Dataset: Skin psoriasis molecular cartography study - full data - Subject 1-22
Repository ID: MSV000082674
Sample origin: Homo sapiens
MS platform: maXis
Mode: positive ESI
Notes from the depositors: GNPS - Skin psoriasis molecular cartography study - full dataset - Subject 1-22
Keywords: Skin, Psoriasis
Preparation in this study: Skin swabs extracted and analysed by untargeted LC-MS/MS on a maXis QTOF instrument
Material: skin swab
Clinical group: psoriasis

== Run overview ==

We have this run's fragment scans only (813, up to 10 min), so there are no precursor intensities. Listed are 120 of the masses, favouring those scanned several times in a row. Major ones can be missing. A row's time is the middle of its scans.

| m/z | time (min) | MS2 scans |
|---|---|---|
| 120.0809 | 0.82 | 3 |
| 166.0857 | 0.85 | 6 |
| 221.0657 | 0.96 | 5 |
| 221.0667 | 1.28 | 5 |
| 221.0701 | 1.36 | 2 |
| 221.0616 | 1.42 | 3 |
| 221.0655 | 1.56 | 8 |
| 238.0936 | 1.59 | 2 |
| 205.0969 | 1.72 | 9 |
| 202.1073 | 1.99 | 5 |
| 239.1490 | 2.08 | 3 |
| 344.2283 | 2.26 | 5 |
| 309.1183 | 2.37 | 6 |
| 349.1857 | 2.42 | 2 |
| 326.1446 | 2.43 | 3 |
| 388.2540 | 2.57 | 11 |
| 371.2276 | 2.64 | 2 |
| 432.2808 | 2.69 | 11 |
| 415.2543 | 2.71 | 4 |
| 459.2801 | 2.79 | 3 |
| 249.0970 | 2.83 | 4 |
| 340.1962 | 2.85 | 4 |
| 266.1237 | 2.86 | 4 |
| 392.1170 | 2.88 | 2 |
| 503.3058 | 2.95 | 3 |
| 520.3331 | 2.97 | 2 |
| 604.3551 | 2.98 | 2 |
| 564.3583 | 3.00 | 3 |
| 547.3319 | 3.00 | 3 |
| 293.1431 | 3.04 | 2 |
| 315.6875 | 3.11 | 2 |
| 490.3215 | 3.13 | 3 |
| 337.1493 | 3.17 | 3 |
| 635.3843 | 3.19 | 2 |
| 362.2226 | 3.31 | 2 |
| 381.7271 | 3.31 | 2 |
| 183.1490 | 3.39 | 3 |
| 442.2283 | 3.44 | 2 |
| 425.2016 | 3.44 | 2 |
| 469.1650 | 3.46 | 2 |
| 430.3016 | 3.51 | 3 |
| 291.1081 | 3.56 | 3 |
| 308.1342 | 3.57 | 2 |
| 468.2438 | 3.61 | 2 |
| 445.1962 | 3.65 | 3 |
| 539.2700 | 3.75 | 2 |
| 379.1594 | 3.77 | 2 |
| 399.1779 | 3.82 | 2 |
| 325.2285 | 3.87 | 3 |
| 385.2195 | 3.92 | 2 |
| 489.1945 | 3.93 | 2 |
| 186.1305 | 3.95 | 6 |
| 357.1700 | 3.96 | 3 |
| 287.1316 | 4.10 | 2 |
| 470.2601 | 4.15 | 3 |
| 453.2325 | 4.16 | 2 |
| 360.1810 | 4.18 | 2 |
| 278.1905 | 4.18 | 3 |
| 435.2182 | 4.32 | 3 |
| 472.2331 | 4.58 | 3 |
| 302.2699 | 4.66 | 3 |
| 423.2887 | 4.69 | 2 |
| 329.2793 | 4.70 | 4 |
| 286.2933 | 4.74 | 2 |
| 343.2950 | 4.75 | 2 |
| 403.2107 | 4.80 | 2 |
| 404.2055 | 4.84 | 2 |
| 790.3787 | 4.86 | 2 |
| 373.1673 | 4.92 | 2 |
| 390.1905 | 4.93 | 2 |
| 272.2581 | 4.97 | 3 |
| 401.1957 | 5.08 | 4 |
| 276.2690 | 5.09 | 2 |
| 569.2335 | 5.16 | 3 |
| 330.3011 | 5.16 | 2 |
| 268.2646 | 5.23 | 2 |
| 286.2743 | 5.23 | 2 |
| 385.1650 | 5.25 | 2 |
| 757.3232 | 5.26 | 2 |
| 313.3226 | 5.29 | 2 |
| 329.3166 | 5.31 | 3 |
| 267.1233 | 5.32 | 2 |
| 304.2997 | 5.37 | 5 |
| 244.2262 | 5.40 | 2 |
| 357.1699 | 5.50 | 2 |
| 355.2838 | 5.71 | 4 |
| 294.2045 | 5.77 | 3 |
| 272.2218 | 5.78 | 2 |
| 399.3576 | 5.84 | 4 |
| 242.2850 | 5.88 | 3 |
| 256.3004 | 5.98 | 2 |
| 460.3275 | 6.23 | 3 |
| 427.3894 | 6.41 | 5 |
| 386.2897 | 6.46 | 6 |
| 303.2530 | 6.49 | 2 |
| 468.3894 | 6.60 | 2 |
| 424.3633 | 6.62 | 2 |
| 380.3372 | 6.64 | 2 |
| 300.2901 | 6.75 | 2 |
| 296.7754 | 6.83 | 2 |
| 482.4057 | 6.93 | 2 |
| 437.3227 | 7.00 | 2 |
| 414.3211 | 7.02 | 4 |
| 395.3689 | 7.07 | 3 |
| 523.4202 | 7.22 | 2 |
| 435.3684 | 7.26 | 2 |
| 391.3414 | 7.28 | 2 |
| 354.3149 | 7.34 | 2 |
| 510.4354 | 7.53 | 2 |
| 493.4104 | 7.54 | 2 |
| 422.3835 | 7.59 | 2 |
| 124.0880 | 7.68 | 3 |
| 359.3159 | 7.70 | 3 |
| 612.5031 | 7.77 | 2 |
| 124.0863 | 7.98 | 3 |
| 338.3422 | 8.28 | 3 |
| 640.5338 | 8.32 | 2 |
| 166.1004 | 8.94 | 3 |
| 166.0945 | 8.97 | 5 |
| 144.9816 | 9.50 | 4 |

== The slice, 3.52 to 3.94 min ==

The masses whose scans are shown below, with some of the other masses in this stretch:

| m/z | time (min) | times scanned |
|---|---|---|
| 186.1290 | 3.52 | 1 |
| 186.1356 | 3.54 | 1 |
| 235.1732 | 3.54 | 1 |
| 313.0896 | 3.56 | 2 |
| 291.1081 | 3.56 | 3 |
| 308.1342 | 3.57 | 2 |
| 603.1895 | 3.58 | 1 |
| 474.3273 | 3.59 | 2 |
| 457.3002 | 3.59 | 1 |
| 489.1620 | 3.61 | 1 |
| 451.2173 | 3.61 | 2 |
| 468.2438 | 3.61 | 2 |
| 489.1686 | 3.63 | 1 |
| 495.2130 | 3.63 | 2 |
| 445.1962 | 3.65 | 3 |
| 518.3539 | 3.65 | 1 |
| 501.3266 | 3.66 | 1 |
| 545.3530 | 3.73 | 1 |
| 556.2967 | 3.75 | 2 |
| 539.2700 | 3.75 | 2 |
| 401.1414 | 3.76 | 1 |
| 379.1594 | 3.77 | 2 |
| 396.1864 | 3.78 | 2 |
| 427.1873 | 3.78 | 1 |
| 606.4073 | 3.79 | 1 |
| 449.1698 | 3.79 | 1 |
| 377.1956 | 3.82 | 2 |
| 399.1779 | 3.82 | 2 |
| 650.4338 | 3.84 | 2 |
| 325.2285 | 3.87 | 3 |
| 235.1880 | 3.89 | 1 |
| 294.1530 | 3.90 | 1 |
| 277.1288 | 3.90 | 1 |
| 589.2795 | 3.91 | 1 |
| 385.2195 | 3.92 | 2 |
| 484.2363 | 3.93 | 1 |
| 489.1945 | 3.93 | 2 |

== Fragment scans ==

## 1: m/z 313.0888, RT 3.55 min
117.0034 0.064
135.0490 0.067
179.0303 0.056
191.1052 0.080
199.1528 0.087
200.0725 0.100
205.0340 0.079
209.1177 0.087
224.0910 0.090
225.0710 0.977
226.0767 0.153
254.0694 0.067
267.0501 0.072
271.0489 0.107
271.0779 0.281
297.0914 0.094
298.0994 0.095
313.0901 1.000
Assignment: Tentative composition C12H18NaO8+.

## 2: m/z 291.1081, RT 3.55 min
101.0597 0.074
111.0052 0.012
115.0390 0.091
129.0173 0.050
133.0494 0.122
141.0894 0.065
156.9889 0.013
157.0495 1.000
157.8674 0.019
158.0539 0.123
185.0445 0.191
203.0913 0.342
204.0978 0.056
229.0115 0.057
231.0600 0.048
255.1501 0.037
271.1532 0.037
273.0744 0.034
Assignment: Tentative composition C12H19O8+. This scan alone may not settle the call. Estimated probability 0.72.
Assigned peaks:
- 101.0597: C5H9O2+
- 115.0390: C5H7O3+
- 129.0173: C5H5O4+
- 133.0494: C5H9O4+
- 157.0495: C7H9O4+
- 185.0445: C8H9O5+
- 203.0913: C9H15O5+

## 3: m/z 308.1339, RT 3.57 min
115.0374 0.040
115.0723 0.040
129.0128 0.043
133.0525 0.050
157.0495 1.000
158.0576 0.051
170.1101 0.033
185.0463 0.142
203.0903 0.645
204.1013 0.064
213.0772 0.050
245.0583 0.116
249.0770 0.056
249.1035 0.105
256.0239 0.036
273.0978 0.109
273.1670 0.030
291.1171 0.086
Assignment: Tentative composition C12H22NO8+. This scan alone may not settle the call. Estimated probability 0.70.
Assigned peaks:
- 157.0495: C7H9O4+
- 203.0903: C9H15O5+
- 213.0772: C10H13O5+
- 273.0978: C12H17O7+
Ranked candidates for C12H18O8 [M+NH4]+:
- 3-acetyloxy-5-ethoxy-3-ethoxycarbonyl-5-oxopentanoic acid, CCOC(=O)CC(CC(=O)O)(OC(C)=O)C(=O)OCC: 25%
- CCOC(=O)CC(O)(CC(=O)OC(C)=O)C(=O)OCC: 6%
- trimethyl 2-propanoyloxypropane-1,2,3-tricarboxylate, CCC(=O)OC(CC(=O)OC)(CC(=O)OC)C(=O)OC: 3%
- other: 66%

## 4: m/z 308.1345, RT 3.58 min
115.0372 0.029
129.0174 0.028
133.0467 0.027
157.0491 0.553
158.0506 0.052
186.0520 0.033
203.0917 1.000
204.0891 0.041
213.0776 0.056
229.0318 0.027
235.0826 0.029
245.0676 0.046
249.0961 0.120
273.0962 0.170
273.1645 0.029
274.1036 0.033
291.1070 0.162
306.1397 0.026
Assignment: Likely formula C12H18O8 ([M+NH4]+, ion C12H22NO8+). Estimated probability 0.95.
Assigned peaks:
- 157.0491: C7H9O4+
- 203.0917: C9H15O5+
- 213.0776: C10H13O5+
- 245.0676: C10H13O7+
- 249.0961: C10H17O7+
- 273.0962: C12H17O7+
- 291.1070: C12H19O8+
Ranked candidates for C12H18O8 [M+NH4]+:
- 3-acetyloxy-5-ethoxy-3-ethoxycarbonyl-5-oxopentanoic acid, CCOC(=O)CC(CC(=O)O)(OC(C)=O)C(=O)OCC: 17%
- CCOC(=O)CC(O)(CC(=O)OC(C)=O)C(=O)OCC: 12%
- CCOC(=O)CC(O)(CC(=O)OCC)C(=O)OC(C)=O: 3%
- other: 68%

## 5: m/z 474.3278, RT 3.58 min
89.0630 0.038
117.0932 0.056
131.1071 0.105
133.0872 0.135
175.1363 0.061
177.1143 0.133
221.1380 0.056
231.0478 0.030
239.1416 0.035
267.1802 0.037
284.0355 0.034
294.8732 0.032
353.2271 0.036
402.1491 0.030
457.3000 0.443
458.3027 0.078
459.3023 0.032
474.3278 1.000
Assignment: Tentative composition C21H48NO10+. This ion alone may not settle the call. Estimated probability 0.77.
Assigned peaks:
- 131.1071: C7H15O2+
- 133.0872: C6H13O3+
- 175.1363: C12H17N+•
- 177.1143: C11H15NO+•
- 221.1380: C10H21O5+
- 239.1416: C17H19O+
- 267.1802: C12H27O6+
- 457.3000: C21H45O10+
- 474.3278: C21H48NO10+ precursor

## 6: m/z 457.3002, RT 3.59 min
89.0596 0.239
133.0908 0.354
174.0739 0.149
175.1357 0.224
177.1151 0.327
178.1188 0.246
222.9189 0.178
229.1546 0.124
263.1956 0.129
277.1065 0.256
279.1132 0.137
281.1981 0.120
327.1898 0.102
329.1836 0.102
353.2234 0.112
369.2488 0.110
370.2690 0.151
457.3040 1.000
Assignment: Likely formula C21H44O10 ([M+H]+, ion C21H45O10+). Much of the strong signal is not assigned to this ion.

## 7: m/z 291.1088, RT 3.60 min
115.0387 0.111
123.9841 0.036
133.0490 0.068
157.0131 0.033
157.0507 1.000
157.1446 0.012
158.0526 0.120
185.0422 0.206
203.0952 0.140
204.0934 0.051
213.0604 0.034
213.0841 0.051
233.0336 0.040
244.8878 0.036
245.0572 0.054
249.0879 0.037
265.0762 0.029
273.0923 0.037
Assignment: Appears at about the same time as scan 4, and the two masses fit one molecule, C12H18O8, as [M+NH4]+ there and [M+H]+ here. That would make the ion C12H19O8+.
Assigned peaks:
- 115.0387: C5H7O3+
- 133.0490: C5H9O4+
- 157.0507: C7H9O4+

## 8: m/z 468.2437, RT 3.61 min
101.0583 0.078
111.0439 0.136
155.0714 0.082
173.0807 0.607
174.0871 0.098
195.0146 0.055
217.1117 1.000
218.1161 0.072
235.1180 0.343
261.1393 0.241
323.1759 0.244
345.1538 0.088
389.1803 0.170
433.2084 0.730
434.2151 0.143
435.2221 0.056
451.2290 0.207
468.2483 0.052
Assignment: Likely formula C20H34O11 ([M+NH4]+, ion C20H38NO11+). Estimated probability 0.96.
Assigned peaks:
- 111.0439: C6H7O2+
- 155.0714: C8H11O3+
- 173.0807: C8H13O4+
- 195.0146: C5H7O8+
- 235.1180: C10H19O6+
- 389.1803: C18H29O9+
- 433.2084: C20H33O10+
- 434.2151: C20H34O10+•
- 468.2483: C20H38NO11+ precursor
Ranked candidates for C20H34O11 [M+NH4]+:
- O=C(O)CCCCC(=O)OCCOCCOC(=O)CCCCC(=O)OCCOCCO (in silico): 6%
- O=C(O)CCCCC(=O)OCCOCCOCCOCCOC(=O)CCCCC(=O)O: 4%
- other: 90%

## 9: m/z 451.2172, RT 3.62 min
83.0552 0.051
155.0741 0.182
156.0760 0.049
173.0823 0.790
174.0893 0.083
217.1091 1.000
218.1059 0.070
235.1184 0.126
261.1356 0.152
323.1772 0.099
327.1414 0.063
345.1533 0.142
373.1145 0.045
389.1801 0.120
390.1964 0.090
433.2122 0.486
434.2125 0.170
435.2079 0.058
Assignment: Elutes with scan 8, and the two masses fit one molecule, C20H34O11, as [M+NH4]+ there and [M+H]+ here. So this ion is probably C20H35O11+.

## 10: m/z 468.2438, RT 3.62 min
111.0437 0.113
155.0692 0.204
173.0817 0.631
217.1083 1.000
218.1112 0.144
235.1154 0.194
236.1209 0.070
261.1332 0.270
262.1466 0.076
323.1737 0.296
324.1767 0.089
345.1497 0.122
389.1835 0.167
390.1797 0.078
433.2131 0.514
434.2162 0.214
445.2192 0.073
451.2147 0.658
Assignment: Composition C20H38NO11+; not identified further. Estimated probability 0.92. Likely class: Carboxylic acids and derivatives.
Assigned peaks:
- 111.0437: C6H7O2+
- 155.0692: C8H11O3+
- 173.0817: C8H13O4+
- 217.1083: C10H17O5+
- 261.1332: C12H21O6+
- 323.1737: C17H25NO5+•
- 389.1835: C18H29O9+
- 451.2147: C20H35O11+

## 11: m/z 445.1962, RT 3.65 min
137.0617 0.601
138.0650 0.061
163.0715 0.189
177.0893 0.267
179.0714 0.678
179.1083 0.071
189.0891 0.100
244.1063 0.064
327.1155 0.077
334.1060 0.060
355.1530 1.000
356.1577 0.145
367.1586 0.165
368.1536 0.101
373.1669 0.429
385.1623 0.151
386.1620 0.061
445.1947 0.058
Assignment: Tentative composition C23H29N2O7+. Estimated probability 0.70.
Assigned peaks:
- 163.0715: C5H11N2O4+
- 179.0714: C10H11O3+
- 179.1083: C11H15O2+
- 327.1155: C21H15N2O2+
- 334.1060: C20H16NO4+
- 373.1669: C21H25O6+
- 385.1623: C22H25O6+
- 386.1620: C21H24NO6+
- 445.1947: C23H29N2O7+ precursor

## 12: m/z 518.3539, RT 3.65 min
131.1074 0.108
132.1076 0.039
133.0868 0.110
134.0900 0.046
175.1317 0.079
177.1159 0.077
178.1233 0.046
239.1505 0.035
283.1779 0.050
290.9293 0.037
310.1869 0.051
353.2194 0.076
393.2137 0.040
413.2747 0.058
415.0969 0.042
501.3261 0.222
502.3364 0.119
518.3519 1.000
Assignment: Losses from the precursor: NH3 to 501.3261. By mass alone: 133.0868 C6H13O3+, 131.1074 C7H15O2+.

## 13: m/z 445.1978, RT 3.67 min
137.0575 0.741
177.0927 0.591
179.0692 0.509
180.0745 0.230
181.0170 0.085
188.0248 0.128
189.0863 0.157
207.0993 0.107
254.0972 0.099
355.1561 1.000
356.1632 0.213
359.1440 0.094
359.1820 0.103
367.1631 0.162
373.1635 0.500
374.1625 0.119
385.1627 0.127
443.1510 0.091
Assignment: Tentative composition C23H29N2O7+. This scan alone may not settle the call. Estimated probability 0.69.
Assigned peaks:
- 179.0692: C10H11O3+
- 189.0863: C7H13N2O4+
- 207.0993: C7H15N2O5+
- 355.1561: C21H23O5+
- 356.1632: C21H24O5+•
- 373.1635: C21H25O6+
- 385.1627: C22H25O6+

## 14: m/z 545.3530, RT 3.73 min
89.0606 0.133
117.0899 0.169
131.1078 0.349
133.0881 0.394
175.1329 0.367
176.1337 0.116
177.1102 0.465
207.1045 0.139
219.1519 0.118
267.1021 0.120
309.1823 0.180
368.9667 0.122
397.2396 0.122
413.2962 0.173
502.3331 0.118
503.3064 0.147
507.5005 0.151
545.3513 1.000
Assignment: Losses from the precursor: C3H6 to 503.3064. By mass alone: 131.1078 C7H15O2+, 89.0606 C4H9O2+.

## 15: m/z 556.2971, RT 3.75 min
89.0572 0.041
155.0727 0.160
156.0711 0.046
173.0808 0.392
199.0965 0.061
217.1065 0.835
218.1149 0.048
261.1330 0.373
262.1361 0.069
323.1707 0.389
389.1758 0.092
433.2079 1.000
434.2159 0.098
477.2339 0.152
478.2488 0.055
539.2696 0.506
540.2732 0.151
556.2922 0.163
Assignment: Likely formula C24H42O13 ([M+NH4]+, ion C24H46NO13+). Estimated probability 0.97.
Assigned peaks:
- 155.0727: C11H9N+•
- 173.0808: C8H13O4+
- 199.0965: C10H15O4+
- 217.1065: C10H17O5+
- 261.1330: C12H21O6+
- 323.1707: C14H27O8+
- 477.2339: C22H37O11+
- 478.2488: C18H40NO13+
- 539.2696: C24H43O13+
- 556.2922: C24H46NO13+ precursor
Ranked candidates for C24H42O13 [M+NH4]+:
- O=C(CCCCC(=O)OCCOCCOC(=O)CCCCC(=O)OCCOCCO)OCCOCCO (in silico): 13%
- other: 87%

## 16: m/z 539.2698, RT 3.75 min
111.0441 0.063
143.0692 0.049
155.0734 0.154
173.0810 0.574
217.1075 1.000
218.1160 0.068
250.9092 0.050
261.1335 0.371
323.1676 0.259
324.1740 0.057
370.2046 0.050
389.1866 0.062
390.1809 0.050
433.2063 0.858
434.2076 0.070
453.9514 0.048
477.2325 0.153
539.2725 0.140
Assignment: Appears at about the same time as scan 15, and the two masses fit one molecule, C24H42O13, as [M+NH4]+ there and [M+H]+ here. The ion is then C24H43O13+.
Assigned peaks:
- 111.0441: C6H7O2+
- 143.0692: C7H11O3+
- 173.0810: C8H13O4+
- 217.1075: C10H17O5+
- 261.1335: C12H21O6+
- 433.2063: C20H33O10+
- 477.2325: C22H37O11+
- 539.2725: C24H43O13+ precursor
Ranked candidates for C24H42O13 [M+H]+:
- O=C(CCCCC(=O)OCCOCCOC(=O)CCCCC(=O)OCCOCCO)OCCOCCO (in silico): 13%
- other: 87%

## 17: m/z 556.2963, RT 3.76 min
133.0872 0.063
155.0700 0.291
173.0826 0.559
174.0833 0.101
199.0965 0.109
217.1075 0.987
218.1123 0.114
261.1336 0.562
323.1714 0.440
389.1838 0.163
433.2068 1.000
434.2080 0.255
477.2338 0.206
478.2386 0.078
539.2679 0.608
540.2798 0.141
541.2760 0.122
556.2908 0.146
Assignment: Composition C24H46NO13+; not identified further. Estimated probability 0.99.
Assigned peaks:
- 133.0872: C6H13O3+
- 155.0700: C8H11O3+
- 173.0826: C11H11NO+•
- 199.0965: C10H15O4+
- 217.1075: C10H17O5+
- 261.1336: C12H21O6+
- 323.1714: C14H27O8+
- 477.2338: C22H37O11+
- 539.2679: C24H43O13+
- 556.2908: C24H46NO13+ precursor

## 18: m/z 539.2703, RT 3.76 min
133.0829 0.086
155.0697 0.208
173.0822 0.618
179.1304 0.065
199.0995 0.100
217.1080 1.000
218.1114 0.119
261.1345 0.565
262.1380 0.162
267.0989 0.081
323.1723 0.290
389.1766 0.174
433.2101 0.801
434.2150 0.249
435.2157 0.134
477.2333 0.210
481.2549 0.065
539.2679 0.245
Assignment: Comes out with scan 15, and together they fit one molecule, C24H42O13, as [M+NH4]+ there and [M+H]+ here. That would make the ion C24H43O13+.
Assigned peaks:
- 155.0697: C8H11O3+
- 173.0822: C8H13O4+
- 217.1080: C10H17O5+
- 261.1345: C12H21O6+
- 323.1723: C14H27O8+
- 433.2101: C20H33O10+
- 477.2333: C22H37O11+
Ranked candidates for C24H42O13 [M+H]+:
- O=C(CCCCC(=O)OCCOCCOC(=O)CCCCC(=O)OCCOCCO)OCCOCCO (in silico): 13%
- other: 87%

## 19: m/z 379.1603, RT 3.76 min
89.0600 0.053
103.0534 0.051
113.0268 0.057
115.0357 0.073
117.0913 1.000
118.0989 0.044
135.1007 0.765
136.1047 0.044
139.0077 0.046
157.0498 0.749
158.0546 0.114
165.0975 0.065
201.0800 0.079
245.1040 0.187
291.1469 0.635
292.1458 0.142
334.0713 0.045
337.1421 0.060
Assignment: By mass alone: 135.1007 C6H15O3+, 89.0600 C4H9O2+.

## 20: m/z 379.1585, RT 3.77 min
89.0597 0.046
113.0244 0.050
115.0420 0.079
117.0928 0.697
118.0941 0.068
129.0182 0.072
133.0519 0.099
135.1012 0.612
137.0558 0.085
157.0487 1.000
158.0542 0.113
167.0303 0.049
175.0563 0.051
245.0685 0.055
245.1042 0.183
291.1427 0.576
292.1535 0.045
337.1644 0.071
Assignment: By mass alone: 135.1012 C6H15O3+, 113.0244 C5H5O3+.

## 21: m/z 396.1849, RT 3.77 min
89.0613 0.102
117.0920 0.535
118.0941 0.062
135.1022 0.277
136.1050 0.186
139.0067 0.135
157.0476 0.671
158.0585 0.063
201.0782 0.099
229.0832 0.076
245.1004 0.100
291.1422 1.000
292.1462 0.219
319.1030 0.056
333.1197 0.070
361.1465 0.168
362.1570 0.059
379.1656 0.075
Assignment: Losses from the precursor: H2O + NH3 to 361.1465. By mass alone: 135.1022 C6H15O3+, 117.0920 C6H13O2+.

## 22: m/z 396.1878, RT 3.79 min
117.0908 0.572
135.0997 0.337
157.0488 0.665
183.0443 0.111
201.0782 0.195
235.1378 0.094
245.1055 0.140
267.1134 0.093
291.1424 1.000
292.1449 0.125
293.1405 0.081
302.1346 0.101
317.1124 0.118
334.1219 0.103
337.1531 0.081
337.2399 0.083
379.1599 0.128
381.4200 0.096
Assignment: Losses from the precursor: NH3 to 379.1599.

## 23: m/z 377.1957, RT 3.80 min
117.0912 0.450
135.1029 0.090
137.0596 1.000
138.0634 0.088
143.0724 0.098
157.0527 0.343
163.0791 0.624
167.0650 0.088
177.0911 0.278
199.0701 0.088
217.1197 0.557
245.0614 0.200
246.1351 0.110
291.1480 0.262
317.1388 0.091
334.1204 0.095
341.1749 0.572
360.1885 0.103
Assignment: Likely formula C21H28O6 ([M+H]+, ion C21H29O6+). Estimated probability 0.83.
Assigned peaks:
- 117.0912: C6H13O2+
- 135.1029: C6H15O3+
- 137.0596: C8H9O2+
- 177.0911: C11H13O2+
- 317.1388: C18H21O5+
- 341.1749: C21H25O4+
Ranked candidates for C21H28O6 [M+H]+:
- Octahydrocurcumin, COc1cc(CCC(O)CC(O)CCc2ccc(O)c(OC)c2)ccc1O: 22%
- COc1cc(CC(CO)C(CO)Cc2ccc(OC)c(OC)c2)ccc1O: 4%
- COc1cc(CCC(O)CC(O)CCc2ccc(O)c(CO)c2)ccc1O: 4%
- other: 70%

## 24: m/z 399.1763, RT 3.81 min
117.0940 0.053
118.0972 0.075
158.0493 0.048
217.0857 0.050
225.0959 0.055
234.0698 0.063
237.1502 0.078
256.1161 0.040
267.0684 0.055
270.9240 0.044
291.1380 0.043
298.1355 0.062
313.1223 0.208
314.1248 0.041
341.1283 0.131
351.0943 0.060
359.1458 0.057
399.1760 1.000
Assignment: Comes out with scan 23, and together they fit one molecule, C21H28O6, as [M+H]+ there and [M+Na]+ here. So this ion is probably C21H28NaO6+.

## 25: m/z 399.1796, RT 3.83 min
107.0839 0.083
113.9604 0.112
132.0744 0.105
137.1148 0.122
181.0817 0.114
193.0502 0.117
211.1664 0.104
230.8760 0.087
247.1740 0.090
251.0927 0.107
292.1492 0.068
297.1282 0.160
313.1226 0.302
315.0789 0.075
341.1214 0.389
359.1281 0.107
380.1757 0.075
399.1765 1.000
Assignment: Elutes with scan 23, and together they fit one molecule, C21H28O6, as [M+H]+ there and [M+Na]+ here. So this ion is probably C21H28NaO6+.

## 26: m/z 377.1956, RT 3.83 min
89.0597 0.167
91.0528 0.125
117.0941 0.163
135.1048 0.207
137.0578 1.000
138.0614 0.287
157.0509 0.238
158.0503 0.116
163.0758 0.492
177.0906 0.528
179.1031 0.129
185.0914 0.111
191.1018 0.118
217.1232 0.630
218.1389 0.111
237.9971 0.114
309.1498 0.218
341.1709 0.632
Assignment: Likely formula C21H28O6 ([M+H]+, ion C21H29O6+).

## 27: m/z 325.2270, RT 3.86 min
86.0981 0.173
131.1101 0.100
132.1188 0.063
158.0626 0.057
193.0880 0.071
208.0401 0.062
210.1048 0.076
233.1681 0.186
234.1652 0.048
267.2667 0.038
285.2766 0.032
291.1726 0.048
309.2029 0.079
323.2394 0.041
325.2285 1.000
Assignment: Composition C21H29N2O+; not identified further.

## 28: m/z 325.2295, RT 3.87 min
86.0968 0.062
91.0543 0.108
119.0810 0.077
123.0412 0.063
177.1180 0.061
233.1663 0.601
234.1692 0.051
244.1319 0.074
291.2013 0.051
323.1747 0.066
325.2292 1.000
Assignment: Composition C21H29N2O+; not identified further. This scan alone may not settle the call. Estimated probability 0.98.
Assigned peaks:
- 86.0968: C5H12N+
- 91.0543: C7H7+
- 233.1663: C14H21N2O+
- 325.2292: C21H29N2O+ precursor

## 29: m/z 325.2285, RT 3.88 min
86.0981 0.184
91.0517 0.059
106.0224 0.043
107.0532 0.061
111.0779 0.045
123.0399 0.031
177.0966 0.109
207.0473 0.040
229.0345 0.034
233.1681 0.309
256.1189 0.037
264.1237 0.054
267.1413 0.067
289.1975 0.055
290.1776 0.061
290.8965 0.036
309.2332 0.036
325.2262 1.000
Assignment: Composition C21H29N2O+; not identified further.

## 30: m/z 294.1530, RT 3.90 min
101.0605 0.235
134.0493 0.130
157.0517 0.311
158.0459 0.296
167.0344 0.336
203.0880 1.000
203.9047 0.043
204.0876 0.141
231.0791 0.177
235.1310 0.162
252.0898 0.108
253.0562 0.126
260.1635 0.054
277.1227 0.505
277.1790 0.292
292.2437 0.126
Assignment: Tentative composition C12H24NO7+. This scan alone may not settle the call. Much of the strong signal is not assigned to this ion.

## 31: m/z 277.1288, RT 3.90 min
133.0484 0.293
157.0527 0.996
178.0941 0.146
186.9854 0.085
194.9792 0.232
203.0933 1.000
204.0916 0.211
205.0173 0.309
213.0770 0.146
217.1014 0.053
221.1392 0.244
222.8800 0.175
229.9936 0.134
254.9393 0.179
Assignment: Composition C12H21O7+; not identified further. Much of the strong signal is not assigned to this ion.

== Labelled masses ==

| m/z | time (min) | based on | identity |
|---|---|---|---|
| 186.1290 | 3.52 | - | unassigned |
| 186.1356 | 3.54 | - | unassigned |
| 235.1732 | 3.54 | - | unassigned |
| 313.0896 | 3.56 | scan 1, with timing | probably [M+Na]+ of the molecule that gives 308.1342 (C12H18O8) |
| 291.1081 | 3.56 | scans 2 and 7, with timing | probably [M+H]+ of the molecule that gives 308.1342 (C12H18O8) |
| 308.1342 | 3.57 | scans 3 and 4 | probably C12H18O8 [M+NH4]+ |
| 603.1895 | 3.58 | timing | probably [2M+Na]+ of the molecule that gives 308.1342 (C12H18O8) |
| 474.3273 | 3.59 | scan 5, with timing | probably [M+NH4]+ of the molecule that gives 457.3002 (C21H44O10), in a PEG-type series, so probably a contaminant |
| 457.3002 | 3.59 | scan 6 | probably C21H44O10 [M+H]+ (the spectrum may be mixed), in a PEG-type series, so probably a contaminant |
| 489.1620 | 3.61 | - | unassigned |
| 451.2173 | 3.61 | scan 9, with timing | probably [M+H]+ of the molecule that gives 468.2438 (C20H34O11) |
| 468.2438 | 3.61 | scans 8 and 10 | probably C20H34O11 [M+NH4]+ |
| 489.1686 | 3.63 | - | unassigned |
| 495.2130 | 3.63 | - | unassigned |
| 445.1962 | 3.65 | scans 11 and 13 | tentatively C23H29N2O7+ |
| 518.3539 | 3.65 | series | probably a PEG-type polymer or detergent, in a series 44.026 Da apart in neutral mass |
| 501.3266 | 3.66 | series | probably a PEG-type polymer or detergent, in a series 44.026 Da apart in neutral mass |
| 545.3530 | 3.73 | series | probably a PEG-type polymer or detergent, in a series 44.026 Da apart in neutral mass |
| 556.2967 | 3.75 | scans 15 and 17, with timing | probably [M+NH4]+ of the molecule that gives 539.2700 (C24H42O13) |
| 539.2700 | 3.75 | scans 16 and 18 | probably C24H42O13 [M+H]+ |
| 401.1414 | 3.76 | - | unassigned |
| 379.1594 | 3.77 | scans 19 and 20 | unassigned |
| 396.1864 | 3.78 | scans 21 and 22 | unassigned |
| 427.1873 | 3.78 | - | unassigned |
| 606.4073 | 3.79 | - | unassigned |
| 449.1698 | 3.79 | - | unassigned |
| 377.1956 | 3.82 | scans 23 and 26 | probably C21H28O6 [M+H]+ |
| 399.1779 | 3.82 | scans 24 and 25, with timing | probably [M+Na]+ of the molecule that gives 377.1956 (C21H28O6) |
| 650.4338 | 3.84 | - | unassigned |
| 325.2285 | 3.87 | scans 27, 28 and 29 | probably C21H29N2O+ |
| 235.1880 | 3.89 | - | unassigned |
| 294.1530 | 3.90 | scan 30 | tentatively C12H24NO7+ (the spectrum may be mixed) |
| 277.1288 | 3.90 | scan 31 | probably C12H21O7+ (the spectrum may be mixed) |
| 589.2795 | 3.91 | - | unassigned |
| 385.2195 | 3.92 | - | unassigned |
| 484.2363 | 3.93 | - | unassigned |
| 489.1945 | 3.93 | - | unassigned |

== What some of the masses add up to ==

- At 3.57 min, 4 masses probably come from one molecule, C12H18O8: 308.1342 [M+NH4]+, 291.1081 [M+H]+, 313.0896 [M+Na]+ and 603.1895 [2M+Na]+.
- At 3.59 min, 2 masses probably come from one molecule, C21H44O10, in a PEG-type series, so probably a contaminant: 457.3002 [M+H]+ and 474.3273 [M+NH4]+.
- At 3.61 min, 2 masses probably come from one molecule, C20H34O11: 468.2438 [M+NH4]+ and 451.2173 [M+H]+.
- At 3.75 min, 2 masses probably come from one molecule, C24H42O13: 539.2700 [M+H]+ and 556.2967 [M+NH4]+.
- At 3.82 min, 2 masses probably come from one molecule, C21H28O6: 377.1956 [M+H]+ and 399.1779 [M+Na]+.